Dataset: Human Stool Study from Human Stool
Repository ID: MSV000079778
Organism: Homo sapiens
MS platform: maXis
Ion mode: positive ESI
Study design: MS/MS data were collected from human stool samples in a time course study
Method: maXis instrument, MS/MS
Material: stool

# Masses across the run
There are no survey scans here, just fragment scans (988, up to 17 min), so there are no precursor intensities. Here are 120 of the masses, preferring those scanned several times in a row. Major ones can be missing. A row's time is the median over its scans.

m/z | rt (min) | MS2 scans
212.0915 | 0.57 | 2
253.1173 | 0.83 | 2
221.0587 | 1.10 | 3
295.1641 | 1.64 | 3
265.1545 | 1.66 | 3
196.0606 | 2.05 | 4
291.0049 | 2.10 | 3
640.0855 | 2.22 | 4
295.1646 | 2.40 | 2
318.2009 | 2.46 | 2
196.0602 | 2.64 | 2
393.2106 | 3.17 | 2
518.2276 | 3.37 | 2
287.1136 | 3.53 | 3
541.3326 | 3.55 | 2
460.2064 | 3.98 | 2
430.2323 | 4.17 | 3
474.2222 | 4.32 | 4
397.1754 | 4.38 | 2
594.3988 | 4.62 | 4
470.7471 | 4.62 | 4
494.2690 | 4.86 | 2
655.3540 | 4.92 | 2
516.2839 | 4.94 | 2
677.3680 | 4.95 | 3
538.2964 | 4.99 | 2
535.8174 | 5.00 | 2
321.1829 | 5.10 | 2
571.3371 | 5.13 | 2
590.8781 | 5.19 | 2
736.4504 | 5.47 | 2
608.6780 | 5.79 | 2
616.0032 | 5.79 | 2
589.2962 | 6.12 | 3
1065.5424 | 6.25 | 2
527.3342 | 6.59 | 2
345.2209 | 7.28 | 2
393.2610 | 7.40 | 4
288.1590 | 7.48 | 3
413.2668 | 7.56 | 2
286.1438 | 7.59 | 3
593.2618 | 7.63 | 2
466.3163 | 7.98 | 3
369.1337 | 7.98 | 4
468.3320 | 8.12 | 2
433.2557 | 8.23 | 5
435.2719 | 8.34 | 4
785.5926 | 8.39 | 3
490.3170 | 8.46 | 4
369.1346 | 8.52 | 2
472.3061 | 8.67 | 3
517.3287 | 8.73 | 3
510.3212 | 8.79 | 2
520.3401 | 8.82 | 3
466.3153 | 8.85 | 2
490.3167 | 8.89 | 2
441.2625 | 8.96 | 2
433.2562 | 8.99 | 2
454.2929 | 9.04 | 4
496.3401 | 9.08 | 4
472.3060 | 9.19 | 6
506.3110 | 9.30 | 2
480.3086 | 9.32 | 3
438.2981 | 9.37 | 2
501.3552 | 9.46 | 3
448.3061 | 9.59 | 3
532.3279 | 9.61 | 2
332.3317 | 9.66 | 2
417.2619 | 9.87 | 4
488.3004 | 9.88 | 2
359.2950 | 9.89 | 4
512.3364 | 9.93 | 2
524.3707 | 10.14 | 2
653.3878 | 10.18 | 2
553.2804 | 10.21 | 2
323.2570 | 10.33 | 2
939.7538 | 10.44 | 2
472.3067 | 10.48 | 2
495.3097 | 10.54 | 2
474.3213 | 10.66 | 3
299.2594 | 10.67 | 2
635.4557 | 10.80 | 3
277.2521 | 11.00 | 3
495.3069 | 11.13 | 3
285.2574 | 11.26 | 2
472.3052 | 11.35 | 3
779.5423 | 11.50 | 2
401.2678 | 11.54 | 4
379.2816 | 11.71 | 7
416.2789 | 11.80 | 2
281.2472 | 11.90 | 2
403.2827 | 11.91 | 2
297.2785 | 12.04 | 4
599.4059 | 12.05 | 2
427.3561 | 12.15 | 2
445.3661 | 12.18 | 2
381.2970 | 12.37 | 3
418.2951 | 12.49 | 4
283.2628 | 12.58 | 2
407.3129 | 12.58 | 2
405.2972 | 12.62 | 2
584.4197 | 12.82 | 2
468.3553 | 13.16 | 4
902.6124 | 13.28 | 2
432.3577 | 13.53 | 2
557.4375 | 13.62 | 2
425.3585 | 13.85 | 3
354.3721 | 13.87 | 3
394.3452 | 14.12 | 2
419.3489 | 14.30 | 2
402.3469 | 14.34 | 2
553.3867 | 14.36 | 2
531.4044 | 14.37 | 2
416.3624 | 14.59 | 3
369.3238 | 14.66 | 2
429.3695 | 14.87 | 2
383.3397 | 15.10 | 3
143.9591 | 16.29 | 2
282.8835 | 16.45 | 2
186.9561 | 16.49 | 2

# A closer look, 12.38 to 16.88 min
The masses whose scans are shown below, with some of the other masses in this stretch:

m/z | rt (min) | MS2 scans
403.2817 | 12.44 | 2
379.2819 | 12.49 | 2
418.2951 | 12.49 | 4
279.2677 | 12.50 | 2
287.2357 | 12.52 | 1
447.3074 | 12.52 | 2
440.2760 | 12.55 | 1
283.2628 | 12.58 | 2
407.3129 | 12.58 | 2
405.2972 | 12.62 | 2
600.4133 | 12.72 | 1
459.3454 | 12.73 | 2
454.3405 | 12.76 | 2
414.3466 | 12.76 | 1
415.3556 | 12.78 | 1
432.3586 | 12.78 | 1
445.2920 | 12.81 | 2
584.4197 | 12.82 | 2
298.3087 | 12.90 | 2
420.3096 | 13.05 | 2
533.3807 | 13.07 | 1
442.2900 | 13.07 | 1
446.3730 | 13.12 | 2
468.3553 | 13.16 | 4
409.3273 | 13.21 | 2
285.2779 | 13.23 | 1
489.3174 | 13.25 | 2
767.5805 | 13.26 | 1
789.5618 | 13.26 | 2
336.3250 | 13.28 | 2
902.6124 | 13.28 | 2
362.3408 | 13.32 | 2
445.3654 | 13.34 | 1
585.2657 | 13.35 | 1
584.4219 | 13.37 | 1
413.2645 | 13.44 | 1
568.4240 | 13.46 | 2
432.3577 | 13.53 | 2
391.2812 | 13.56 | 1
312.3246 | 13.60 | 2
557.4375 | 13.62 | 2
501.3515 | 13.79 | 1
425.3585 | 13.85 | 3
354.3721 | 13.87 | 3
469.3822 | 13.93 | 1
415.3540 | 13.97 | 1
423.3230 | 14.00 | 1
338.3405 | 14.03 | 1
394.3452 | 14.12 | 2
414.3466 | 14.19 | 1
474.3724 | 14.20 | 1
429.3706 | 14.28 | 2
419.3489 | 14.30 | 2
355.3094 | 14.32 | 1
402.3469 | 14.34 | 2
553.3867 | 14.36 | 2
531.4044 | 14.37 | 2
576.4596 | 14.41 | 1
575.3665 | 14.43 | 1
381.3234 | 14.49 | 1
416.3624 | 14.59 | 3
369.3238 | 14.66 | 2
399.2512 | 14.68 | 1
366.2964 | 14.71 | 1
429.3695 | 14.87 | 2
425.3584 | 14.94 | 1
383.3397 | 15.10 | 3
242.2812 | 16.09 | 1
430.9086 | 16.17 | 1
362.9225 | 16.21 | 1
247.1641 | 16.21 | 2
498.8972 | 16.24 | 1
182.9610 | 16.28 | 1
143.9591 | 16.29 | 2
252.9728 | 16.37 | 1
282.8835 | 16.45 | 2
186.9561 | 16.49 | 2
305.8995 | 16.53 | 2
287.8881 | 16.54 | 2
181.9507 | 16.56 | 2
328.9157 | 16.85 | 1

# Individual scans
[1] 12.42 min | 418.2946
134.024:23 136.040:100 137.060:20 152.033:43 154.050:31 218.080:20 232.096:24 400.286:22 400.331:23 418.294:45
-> The ion is C25H40NO4+.
Peak formulas, by exact mass:
- 418.294 = C25H40NO4+ (precursor)
- 400.286 = C25H38NO3+ loss of H2O
- 232.096 = C13H14NO3+
- 218.080 = C12H12NO3+
- 154.050 = C7H8NO3+
- 152.033 = C7H6NO3+
- 137.060 = C8H9O2+
- 136.040 = C7H6NO2+
- 134.024 = C7H4NO2+

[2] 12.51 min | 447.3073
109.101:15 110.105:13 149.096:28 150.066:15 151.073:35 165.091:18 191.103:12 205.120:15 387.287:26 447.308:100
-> Neutral losses: C2H4O2 to 387.287. Fragments with one fitting formula: 109.101 C8H13+.

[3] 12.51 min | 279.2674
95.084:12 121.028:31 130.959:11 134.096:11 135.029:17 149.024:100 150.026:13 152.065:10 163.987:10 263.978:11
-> Not annotated.

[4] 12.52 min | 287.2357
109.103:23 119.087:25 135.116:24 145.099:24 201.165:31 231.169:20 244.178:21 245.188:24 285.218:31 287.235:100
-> The ion is C20H31O+. Some main peaks are unassigned, so the spectrum may be mixed.

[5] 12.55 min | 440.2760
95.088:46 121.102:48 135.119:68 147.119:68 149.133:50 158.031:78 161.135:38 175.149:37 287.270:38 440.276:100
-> The ion is C25H39NNaO4+. Another ion of the same compound would help confirm this.

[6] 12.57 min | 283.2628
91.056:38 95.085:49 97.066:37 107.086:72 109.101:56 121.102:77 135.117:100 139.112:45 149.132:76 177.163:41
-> The ion is C18H35O2+. A better scan would help confirm this.

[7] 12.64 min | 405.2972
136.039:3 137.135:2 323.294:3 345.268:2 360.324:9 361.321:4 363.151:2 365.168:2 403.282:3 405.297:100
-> No annotation.

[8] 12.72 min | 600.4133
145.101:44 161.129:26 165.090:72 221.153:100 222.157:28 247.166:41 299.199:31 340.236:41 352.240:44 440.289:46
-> Fragments with one fitting formula: 145.101 C11H13+. Ranked ion formulas (unconfirmed): C31H59N3O6P+ 0.08.

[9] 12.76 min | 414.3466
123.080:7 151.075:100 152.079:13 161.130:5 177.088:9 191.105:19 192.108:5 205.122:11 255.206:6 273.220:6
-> Ranked ion formulas (unconfirmed): C26H44N3O+ 0.19.

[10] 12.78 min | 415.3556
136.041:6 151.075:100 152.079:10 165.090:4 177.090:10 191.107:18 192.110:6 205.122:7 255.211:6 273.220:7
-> Best ion formula, uncertain: C28H47O2+.
Peak formulas, by exact mass:
- 273.220 = C19H29O+
- 255.211 = C19H27+
- 205.122 = C13H17O2+
- 191.107 = C12H15O2+
- 177.090 = C11H13O2+
- 151.075 = C9H11O2+
Candidates for C28H46O2 [M+H]+, with the chance of each:
- CC(C)=CCCC(C)CCCC(C)CCCC1(C)CCc2cc(O)c(C)c(C)c2O1, p=0.28
- CC(C)=CCCC(C)CCCC(C)CCCC1(C)CCc2c(C)c(O)cc(C)c2O1, p=0.13
- not listed, p=0.59

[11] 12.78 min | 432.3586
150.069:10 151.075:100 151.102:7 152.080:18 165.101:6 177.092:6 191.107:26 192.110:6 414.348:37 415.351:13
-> Neutral losses: H2O to 414.348. Ranked ion formulas (unconfirmed): C26H46N3O2+ 0.82; C24H51NO3P+ 0.17. The first would be C26H45N3O2 as [M+H]+. If C26H46N3O2+: fragments: 414.348 C26H44N3O+, 191.107 C12H15O2+, 177.092 C11H13O2+, 165.101 C9H13N2O+, 151.075 C9H11O2+.

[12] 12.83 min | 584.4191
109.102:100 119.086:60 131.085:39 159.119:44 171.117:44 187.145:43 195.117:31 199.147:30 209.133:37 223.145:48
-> Fragments with one fitting formula: 171.117 C13H15+, 131.085 C10H11+, 119.086 C9H11+, 109.102 C8H13+.

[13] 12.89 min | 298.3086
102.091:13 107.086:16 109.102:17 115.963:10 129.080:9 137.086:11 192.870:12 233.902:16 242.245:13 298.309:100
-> Best ion formula, uncertain: C19H40NO+. A better scan would help confirm this.

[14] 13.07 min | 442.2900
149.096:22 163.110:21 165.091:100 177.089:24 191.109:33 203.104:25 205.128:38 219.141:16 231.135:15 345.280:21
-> Tentatively 2-hydroxy-5-(octadecanoylamino)benzoic acid, CCCCCCCCCCCCCCCCCC(=O)Nc1ccc(O)c(C(=O)O)c1 or a related isomer (C25H41NO4, [M+Na]+). Class: Benzene and substituted derivatives. Another ion of the same compound would help confirm this.
Peak formulas, by exact mass:
- 345.280 = C23H37O2+ loss of C2H4NNaO2
- 231.135 = C13H20NaO2+
- 203.104 = C11H16NaO2+
- 177.089 = C9H14NaO2+
- 165.091 = C10H13O2+
- 163.110 = C9H16NaO+
- 149.096 = C10H13O+

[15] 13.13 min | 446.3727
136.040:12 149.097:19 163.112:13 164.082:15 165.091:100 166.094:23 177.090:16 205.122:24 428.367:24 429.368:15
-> Best ion formula, uncertain: C29H49O3+. The selected precursor is its M+1 isotope peak.

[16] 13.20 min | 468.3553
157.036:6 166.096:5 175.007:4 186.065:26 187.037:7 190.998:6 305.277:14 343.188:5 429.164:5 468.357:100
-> No annotation.

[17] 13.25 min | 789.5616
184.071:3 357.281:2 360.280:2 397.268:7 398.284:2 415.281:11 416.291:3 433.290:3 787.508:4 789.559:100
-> [M+Na]+ of C48H78O7; probably CC(CCC(=O)O)C1CCC2C3C(O)CC4CC(OC(=O)CCC(C)C5CCC6C7CCC8CC(O)CCC8(C)C7CC(O)C56C)CCC4(C)C3CCC12C or a near isomer. A better scan would help confirm this.
Peak formulas, by exact mass:
- 789.559 = C48H78NaO7+ (precursor)
- 397.268 = C24H38NaO3+
- 357.281 = C24H37O2+
Candidates for C48H78O7 [M+Na]+, with the chance of each:
- CC(CCC(=O)O)C1CCC2C3C(O)CC4CC(OC(=O)CCC(C)C5CCC6C7CCC8CC(O)CCC8(C)C7CC(O)C56C)CCC4(C)C3CCC12C, p=0.13
- CC(CCC(=O)OC1CCC2(C)C(CCC3C2CC(O)C2(C)C(C(C)CCC(=O)O)CCC32)C1)C1CCC2C3CCC4CC(O)CCC4(C)C3CC(O)C12C, p=0.07
- CC(CCC(=O)OC1CCC2(C)C(C1)CC(O)C1C2CCC2(C)C(C(C)CCC(=O)O)CCC12)C1CCC2C3C(O)CC4CC(O)CCC4(C)C3CCC12C, p=0.05
- CC(CCC(=O)OC1CC2CC(O)CCC2(C)C2CCC3(C)C(C(C)CCC(=O)O)CCC3C12)C1CCC2C3C(O)CC4CC(O)CCC4(C)C3CCC12C, p=0.03
- not listed, p=0.72

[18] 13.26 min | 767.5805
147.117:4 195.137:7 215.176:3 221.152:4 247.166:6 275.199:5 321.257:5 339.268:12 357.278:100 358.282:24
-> Elutes with scan 17, and together they fit one molecule, C48H78O7, as [M+Na]+ there and [M+H]+ here. That would make the ion C48H79O7+.
Peak formulas, by exact mass:
- 357.278 = C24H37O2+
- 339.268 = C24H35O+
- 321.257 = C24H33+
- 275.199 = C18H27O2+
- 221.152 = C14H21O2+
- 195.137 = C12H19O2+
Candidates for C48H78O7 [M+H]+, with the chance of each:
- CC(CCC(=O)OC1CCC2(C)C(C1)CC(O)C1C2CCC2(C)C(C(C)CCC(=O)O)CCC12)C1CCC2C3C(O)CC4CC(O)CCC4(C)C3CCC12C, p=0.12
- CC(CCC(=O)OC1CCC2(C)C(CCC3C2CC(O)C2(C)C(C(C)CCC(=O)O)CCC32)C1)C1CCC2C3CCC4CC(O)CCC4(C)C3CC(O)C12C, p=0.08
- CC(CCC(=O)O)C1CCC2C3C(O)CC4CC(OC(=O)CCC(C)C5CCC6C7CCC8CC(O)CCC8(C)C7CC(O)C56C)CCC4(C)C3CCC12C, p=0.03
- CC(CCC(=O)OC1CCC2(C)C(C1)CC(O)C1C2CCC2(C)C(C(C)CCC(=O)O)CCC12)C1CCC2C3CC(O)C4CC(O)CCC4(C)C3CCC12C, p=0.03
- CC(CCC(=O)OC1CC2CC(O)CCC2(C)C2CCC3(C)C(C(C)CCC(=O)O)CCC3C12)C1CCC2C3C(O)CC4CC(O)CCC4(C)C3CCC12C, p=0.03
- not listed, p=0.71

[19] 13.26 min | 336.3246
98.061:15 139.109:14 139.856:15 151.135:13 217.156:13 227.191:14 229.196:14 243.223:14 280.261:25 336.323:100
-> Best ion formula, uncertain: C22H42NO+. A better scan would help confirm this. Some main peaks are unassigned, so the spectrum may be mixed.

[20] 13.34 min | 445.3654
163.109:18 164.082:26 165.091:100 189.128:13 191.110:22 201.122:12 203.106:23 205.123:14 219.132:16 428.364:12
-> Best ion formula, uncertain: C29H49O3+.
Peak formulas, by exact mass:
- 205.123 = C13H17O2+
- 203.106 = C13H15O2+
- 189.128 = C13H17O+
- 165.091 = C10H13O2+

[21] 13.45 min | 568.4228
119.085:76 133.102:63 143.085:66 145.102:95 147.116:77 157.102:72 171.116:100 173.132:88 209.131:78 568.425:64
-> Fragments with one fitting formula: 157.102 C12H13+, 145.102 C11H13+, 143.085 C11H11+, 133.102 C10H13+.

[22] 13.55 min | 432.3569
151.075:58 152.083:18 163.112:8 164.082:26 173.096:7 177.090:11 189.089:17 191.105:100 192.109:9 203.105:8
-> Ranked ion formulas (unconfirmed): C26H46N3O2+ 0.14.

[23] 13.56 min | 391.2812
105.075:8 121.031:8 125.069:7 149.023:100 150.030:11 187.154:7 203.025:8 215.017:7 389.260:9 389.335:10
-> Likely formula C24H38O4 ([M+H]+, ion C24H39O4+). A better scan would help confirm this.
Peak formulas, by exact mass:
- 149.023 = C8H5O3+

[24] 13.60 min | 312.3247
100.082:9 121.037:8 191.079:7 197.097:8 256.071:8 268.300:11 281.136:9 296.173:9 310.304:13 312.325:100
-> Best ion formula, uncertain: C20H42NO+. A better scan would help confirm this.

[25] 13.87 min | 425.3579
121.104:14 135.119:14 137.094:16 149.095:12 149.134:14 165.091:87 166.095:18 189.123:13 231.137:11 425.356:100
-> Unassigned.

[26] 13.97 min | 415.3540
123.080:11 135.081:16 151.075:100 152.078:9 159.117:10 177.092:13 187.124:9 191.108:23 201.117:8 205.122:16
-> Best ion formula, uncertain: C28H47O2+. A better scan would help confirm this.
Peak formulas, by exact mass:
- 205.122 = C13H17O2+
- 191.108 = C12H15O2+
- 177.092 = C11H13O2+
- 159.117 = C12H15+
- 151.075 = C9H11O2+
- 135.081 = C9H11O+
- 123.080 = C8H11O+

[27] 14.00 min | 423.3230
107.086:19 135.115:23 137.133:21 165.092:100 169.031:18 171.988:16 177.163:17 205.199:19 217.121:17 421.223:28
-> [M+Na]+ of C27H44O2; best candidate, uncertain: Calcidiol, C=C1CCC(O)CC1=CC=C1CCCC2(C)C1CCC2C(C)CCCC(C)(C)O. Some main peaks are unassigned, so the spectrum may be mixed.

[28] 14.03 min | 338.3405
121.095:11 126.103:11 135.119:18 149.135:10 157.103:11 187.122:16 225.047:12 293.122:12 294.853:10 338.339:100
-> Best ion formula, uncertain: C22H44NO+. A better scan would help confirm this.

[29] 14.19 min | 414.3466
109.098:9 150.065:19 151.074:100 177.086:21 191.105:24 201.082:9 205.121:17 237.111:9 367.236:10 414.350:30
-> Ranked ion formulas (unconfirmed): C26H44N3O+ 0.18.

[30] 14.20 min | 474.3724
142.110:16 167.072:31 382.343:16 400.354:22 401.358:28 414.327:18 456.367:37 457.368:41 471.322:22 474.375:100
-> Unassigned.

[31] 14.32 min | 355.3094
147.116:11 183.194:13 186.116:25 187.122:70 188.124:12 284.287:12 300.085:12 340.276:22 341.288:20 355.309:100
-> Best ion formula, uncertain: C24H39N2+.

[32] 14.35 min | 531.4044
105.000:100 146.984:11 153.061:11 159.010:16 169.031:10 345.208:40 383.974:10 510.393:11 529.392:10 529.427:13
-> Best ion formula, uncertain: C30H59O5S+.
Peak formulas, by exact mass:
- 345.208 = C18H33O4S+
- 169.031 = C8H9O2S+
- 105.000 = C3H5O2S+
Candidates for C30H58O5S [M+H]+, with the chance of each:
- Didodecyl 3,3'-sulphinylbispropionate, CCCCCCCCCCCCOC(=O)CC[S+]([O-])CCC(=O)OCCCCCCCCCCCC, p=0.43
- not listed, p=0.57

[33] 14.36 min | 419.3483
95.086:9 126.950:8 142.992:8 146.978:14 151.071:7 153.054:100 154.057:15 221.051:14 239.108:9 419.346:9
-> Best ion formula, uncertain: C27H47O3+. A better scan would help confirm this.
Peak formulas, by exact mass:
- 153.054 = C8H9O3+
- 95.086 = C7H11+

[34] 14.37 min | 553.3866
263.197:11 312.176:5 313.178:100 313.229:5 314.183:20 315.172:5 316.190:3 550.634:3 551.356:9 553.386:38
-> Best ion formula, uncertain: C30H58NaO5S+.
Peak formulas, by exact mass:
- 553.386 = C30H58NaO5S+ (precursor)
- 313.178 = C15H30NaO3S+
- 263.197 = C15H28NaO2+
Candidates for C30H58O5S [M+Na]+, with the chance of each:
- Didodecyl 3,3'-sulphinylbispropionate, CCCCCCCCCCCCOC(=O)CC[S+]([O-])CCC(=O)OCCCCCCCCCCCC, p=0.37
- not listed, p=0.63

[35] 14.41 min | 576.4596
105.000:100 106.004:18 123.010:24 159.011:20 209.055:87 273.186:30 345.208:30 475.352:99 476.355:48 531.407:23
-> Unassigned.

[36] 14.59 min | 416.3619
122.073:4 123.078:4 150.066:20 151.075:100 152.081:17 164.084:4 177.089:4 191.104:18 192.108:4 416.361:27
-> Ranked ion formulas (unconfirmed): C26H46N3O+ 0.10.

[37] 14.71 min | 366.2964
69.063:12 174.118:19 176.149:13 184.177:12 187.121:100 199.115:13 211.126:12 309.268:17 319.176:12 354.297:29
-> Unassigned.

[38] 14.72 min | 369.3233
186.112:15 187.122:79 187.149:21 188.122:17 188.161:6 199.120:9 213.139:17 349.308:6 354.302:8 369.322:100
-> Ranked ion formulas (unconfirmed): C25H41N2+ 0.12.

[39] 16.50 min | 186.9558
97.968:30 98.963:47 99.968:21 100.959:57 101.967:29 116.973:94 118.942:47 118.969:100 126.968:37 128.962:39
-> Likely inorganic or metal-containing ion. A better scan would help confirm this.

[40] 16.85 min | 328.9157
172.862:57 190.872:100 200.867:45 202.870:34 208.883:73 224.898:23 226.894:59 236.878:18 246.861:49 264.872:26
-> Likely inorganic or metal-containing ion.

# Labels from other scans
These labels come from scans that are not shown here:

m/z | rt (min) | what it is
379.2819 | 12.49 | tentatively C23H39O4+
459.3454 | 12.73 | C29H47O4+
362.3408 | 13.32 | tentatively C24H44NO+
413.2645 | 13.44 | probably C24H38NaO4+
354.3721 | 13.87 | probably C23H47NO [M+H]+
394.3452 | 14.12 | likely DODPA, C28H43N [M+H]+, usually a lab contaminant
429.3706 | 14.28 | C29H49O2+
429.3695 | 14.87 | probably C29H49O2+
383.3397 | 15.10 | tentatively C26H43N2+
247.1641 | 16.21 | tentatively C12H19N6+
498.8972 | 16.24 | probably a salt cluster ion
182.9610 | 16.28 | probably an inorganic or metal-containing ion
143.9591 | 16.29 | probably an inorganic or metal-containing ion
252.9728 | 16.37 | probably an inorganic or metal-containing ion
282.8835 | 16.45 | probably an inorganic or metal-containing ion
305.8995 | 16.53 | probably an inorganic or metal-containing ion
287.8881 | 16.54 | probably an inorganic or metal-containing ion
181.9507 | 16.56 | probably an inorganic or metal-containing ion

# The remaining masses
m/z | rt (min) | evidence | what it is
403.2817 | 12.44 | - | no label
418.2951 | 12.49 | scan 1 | C25H40NO4+
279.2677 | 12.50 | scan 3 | no label
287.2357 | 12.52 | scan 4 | probably C20H31O+ (the spectrum may be mixed)
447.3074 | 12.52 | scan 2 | no label
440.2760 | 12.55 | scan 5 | probably C25H39NNaO4+
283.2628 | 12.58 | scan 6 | probably C18H35O2+
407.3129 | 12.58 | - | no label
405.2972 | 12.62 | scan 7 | no label
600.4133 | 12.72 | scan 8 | no label
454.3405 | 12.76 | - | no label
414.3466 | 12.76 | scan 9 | no label
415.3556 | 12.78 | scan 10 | tentatively C28H47O2+
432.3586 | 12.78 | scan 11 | no label
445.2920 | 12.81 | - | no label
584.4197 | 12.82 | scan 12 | no label
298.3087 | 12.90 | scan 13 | tentatively C19H40NO+
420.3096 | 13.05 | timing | probably [M+H]+ of the molecule that gives 442.2900 (tentatively 2-hydroxy-5-(octadecanoylamino)benzoic acid or an isomer)
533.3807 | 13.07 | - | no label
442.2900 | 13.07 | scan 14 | tentatively 2-hydroxy-5-(octadecanoylamino)benzoic acid or an isomer, C25H41NO4 [M+Na]+
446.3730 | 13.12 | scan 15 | perhaps an isotope peak of C29H49O3+
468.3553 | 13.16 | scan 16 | no label
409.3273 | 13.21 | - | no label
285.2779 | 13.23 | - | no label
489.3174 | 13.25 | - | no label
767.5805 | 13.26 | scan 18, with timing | probably [M+H]+ of the molecule that gives 789.5618 (C48H78O7)
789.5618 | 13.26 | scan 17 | likely CC(CCC(=O)O)C1CCC2C3C(O)CC4CC(OC(=O)CCC(C)C5CCC6C7CCC8CC(O)CCC8(C)C7CC(O)C56C)CCC4(C)C3CCC12C or an isomer, C48H78O7 [M+Na]+
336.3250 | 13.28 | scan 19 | tentatively C22H42NO+ (the spectrum may be mixed)
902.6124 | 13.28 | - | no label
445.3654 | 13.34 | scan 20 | tentatively C29H49O3+
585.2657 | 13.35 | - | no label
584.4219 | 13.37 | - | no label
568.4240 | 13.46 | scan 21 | no label
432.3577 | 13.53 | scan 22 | no label
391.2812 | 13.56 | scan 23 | probably C24H38O4 [M+H]+
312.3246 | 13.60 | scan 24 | tentatively C20H42NO+
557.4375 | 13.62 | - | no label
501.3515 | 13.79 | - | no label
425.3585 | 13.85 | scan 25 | no label
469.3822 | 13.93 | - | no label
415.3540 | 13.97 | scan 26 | tentatively C28H47O2+
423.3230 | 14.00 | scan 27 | tentatively Calcidiol, C27H44O2 [M+Na]+ (the spectrum may be mixed)
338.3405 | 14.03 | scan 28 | tentatively C22H44NO+
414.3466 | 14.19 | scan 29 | no label
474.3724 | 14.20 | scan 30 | no label
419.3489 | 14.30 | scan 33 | tentatively C27H47O3+
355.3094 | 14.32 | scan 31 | tentatively C24H39N2+
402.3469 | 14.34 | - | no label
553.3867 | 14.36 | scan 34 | tentatively C30H58NaO5S+
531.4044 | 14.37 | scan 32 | tentatively C30H59O5S+
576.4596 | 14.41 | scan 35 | no label
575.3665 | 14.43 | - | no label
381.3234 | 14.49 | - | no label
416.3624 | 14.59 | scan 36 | no label
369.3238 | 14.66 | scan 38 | no label
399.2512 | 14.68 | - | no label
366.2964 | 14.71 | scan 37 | no label
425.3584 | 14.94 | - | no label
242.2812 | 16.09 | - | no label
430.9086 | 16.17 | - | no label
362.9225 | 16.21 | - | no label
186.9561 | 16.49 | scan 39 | probably an inorganic or metal-containing ion
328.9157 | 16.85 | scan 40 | probably an inorganic or metal-containing ion

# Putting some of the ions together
- At 13.07 min, 2 masses probably come from one molecule, tentatively 2-hydroxy-5-(octadecanoylamino)benzoic acid or an isomer (C25H41NO4): 442.2900 [M+Na]+ and 420.3096 [M+H]+.
- At 13.26 min, 2 masses probably come from one molecule, likely CC(CCC(=O)O)C1CCC2C3C(O)CC4CC(OC(=O)CCC(C)C5CCC6C7CCC8CC(O)CCC8(C)C7CC(O)C56C)CCC4(C)C3CCC12C or an isomer (C48H78O7): 789.5618 [M+Na]+ and 767.5805 [M+H]+.